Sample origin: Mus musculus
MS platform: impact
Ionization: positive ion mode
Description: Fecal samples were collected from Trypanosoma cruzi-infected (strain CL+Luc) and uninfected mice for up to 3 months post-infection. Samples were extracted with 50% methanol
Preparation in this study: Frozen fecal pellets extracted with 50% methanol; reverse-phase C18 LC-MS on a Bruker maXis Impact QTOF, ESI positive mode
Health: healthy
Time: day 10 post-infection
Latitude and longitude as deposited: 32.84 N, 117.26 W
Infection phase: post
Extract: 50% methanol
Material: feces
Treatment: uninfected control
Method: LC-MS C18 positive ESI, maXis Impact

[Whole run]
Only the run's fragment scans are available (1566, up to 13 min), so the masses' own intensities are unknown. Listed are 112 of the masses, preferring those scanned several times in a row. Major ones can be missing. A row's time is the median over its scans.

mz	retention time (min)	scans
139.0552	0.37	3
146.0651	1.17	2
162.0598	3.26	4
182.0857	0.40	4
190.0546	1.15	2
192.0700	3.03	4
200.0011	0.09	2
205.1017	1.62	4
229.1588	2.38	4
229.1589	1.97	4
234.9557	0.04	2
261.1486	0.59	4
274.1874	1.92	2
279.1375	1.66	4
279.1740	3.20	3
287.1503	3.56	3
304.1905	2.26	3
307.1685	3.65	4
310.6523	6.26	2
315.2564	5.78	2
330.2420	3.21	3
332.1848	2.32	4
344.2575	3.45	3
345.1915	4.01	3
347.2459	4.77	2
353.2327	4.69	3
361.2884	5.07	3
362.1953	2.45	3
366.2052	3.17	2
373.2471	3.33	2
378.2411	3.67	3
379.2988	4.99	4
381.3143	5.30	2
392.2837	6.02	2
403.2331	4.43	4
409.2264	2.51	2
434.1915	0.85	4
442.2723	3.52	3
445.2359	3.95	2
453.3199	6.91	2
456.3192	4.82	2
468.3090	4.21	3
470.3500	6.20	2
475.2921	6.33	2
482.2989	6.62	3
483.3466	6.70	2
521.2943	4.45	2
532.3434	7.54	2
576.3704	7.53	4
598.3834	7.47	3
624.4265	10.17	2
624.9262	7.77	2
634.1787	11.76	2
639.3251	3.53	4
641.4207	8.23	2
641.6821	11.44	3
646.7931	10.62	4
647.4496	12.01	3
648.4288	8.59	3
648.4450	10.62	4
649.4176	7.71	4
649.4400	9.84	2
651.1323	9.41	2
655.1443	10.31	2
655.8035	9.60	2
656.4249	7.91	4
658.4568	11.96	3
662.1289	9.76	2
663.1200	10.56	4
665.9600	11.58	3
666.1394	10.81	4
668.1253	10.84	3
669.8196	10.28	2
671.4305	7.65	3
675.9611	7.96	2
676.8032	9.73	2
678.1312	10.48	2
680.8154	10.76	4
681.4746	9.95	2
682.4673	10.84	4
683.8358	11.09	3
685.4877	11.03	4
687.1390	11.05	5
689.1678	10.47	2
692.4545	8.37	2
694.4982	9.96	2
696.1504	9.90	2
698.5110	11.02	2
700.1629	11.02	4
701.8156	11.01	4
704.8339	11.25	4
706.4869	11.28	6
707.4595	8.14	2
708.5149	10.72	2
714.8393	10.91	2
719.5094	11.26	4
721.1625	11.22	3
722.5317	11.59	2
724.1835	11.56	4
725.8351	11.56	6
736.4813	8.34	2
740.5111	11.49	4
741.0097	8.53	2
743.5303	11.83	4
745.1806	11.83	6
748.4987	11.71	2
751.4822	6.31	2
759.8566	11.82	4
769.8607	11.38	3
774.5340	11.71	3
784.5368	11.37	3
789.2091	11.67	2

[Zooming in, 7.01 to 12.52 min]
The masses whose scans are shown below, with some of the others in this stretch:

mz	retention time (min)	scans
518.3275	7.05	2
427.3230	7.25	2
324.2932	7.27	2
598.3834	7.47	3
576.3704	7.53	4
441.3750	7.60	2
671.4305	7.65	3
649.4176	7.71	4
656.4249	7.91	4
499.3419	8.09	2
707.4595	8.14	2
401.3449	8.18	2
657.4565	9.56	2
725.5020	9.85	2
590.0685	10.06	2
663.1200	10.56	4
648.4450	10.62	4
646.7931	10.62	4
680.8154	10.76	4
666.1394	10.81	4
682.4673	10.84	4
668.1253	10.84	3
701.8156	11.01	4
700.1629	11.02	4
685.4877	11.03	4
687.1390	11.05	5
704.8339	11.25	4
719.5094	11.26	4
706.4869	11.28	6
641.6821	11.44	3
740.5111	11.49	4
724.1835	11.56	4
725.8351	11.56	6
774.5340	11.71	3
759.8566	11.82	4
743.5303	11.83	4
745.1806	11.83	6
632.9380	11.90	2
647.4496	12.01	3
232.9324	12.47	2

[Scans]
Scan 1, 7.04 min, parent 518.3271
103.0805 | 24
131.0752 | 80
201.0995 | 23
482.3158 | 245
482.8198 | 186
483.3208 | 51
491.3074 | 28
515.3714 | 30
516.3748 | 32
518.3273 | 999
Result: Best ion formula, uncertain: C26H49NO7P+. This scan alone may not settle the call.

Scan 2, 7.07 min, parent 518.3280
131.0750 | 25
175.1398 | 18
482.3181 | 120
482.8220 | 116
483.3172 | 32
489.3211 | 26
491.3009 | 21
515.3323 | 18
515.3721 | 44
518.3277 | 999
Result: Best ion formula, uncertain: C26H49NO7P+. This scan alone may not settle the call.

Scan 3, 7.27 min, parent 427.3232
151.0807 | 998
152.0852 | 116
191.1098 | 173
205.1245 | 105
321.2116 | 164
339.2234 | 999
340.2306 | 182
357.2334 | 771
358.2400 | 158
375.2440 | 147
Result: Best ion formula, uncertain: C28H43O3+. Much of the strong signal is not assigned to this ion.

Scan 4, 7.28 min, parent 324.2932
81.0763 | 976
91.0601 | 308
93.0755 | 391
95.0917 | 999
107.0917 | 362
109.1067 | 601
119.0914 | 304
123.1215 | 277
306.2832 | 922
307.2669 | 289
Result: Ion formula C20H38NO2+; adduct and structure open. This scan alone may not settle the call. Much of the strong signal is not assigned to this ion.

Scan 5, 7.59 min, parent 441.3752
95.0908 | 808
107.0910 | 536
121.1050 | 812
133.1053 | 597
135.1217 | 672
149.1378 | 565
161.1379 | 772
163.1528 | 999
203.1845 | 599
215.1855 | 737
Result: Ion formula C30H49O2+; adduct and structure open. This scan alone may not settle the call. Much of the strong signal is not assigned to this ion.

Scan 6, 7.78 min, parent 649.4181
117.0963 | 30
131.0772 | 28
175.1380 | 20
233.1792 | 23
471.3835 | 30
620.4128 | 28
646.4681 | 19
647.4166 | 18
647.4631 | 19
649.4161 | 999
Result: No annotation.

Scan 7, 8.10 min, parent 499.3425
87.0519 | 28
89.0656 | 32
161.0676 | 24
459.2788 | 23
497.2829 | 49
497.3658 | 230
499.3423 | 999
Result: Best ion formula, uncertain: C29H48NaO5+. This scan alone may not settle the call.

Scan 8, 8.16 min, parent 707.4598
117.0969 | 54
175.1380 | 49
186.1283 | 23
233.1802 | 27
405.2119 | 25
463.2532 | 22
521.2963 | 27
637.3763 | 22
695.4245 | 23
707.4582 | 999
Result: Best ion formula, uncertain: C34H68NaO13+. This scan alone may not settle the call.

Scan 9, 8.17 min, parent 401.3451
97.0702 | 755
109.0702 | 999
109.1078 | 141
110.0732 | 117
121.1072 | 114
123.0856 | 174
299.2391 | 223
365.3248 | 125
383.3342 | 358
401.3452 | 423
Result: Ion C27H45O2+, likely [M+H]+ of C27H44O2; structure open. Much of the strong signal is not assigned to this ion.

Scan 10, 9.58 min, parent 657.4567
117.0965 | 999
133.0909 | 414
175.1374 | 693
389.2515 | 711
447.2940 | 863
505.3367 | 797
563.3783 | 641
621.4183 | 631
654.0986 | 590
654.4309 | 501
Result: Best ion formula, uncertain: C34H66NaO10+. The call may need more than this one scan.

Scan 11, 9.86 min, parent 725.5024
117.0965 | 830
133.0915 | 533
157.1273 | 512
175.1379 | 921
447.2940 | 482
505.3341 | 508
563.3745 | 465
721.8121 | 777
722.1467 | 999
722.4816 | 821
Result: No confident match or formula.

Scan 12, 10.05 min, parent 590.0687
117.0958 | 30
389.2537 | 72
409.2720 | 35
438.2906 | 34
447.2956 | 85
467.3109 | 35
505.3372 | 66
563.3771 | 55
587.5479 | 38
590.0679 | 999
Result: Likely inorganic or metal-containing ion. This scan alone may not settle the call.

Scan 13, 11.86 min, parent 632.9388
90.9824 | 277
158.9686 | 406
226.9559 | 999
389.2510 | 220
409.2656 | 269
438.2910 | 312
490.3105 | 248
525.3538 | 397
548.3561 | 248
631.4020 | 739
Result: Likely inorganic or metal-containing ion. This scan alone may not settle the call.

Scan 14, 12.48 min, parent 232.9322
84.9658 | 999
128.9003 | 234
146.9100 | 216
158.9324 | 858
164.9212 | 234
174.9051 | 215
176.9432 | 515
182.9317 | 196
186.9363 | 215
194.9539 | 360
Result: Likely inorganic or metal-containing ion.

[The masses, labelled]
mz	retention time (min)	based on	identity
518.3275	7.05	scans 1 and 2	tentatively C26H49NO7P+, in a PEG-type series, so probably a contaminant
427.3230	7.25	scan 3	tentatively C28H43O3+ (the spectrum may be mixed)
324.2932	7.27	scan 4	probably C20H38NO2+ (the spectrum may be mixed)
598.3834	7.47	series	likely a PEG-type polymer or detergent, in a series with steps of C2H4O
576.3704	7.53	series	likely a PEG-type polymer or detergent, in a series with steps of C2H4O
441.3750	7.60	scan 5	probably C30H49O2+ (the spectrum may be mixed)
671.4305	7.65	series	likely a PEG-type polymer or detergent, in a series with steps of C2H4O
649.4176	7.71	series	likely a PEG-type polymer or detergent, in a series with steps of C2H4O
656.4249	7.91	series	likely a PEG-type polymer or detergent, in a series with steps of C2H4O
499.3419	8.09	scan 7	tentatively C29H48NaO5+
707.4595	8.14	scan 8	tentatively C34H68NaO13+, in a PEG-type series, so probably a contaminant
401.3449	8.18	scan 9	probably C27H44O2 [M+H]+ (the spectrum may be mixed)
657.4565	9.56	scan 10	tentatively C34H66NaO10+, in a PEG-type series, so probably a contaminant
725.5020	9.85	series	likely a PEG-type polymer or detergent, in a series with steps of C2H4O
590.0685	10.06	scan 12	probably an inorganic or metal-containing ion
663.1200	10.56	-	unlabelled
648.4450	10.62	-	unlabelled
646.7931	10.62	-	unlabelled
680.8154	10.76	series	likely a PEG-type polymer or detergent, in a series with steps of C2H4O
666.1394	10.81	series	likely a PEG-type polymer or detergent, in a series with steps of C2H4O
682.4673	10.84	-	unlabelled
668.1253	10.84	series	likely a PEG-type polymer or detergent, in a series with steps of C2H4O
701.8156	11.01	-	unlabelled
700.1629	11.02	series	likely a PEG-type polymer or detergent, in a series with steps of C2H4O
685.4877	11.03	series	likely a PEG-type polymer or detergent, in a series with steps of C2H4O
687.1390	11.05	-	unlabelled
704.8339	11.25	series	likely a PEG-type polymer or detergent, in a series with steps of C2H4O
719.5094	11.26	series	likely a PEG-type polymer or detergent, in a series with steps of C2H4O
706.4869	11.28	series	likely a PEG-type polymer or detergent, in a series with steps of C2H4O
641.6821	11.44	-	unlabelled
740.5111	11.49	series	likely a PEG-type polymer or detergent, in a series with steps of C2H4O
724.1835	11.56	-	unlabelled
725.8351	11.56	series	likely a PEG-type polymer or detergent, in a series with steps of C2H4O
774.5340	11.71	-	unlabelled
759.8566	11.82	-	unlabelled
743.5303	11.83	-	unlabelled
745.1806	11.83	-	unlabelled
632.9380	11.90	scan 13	probably an inorganic or metal-containing ion
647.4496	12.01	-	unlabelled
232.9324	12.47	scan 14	probably an inorganic or metal-containing ion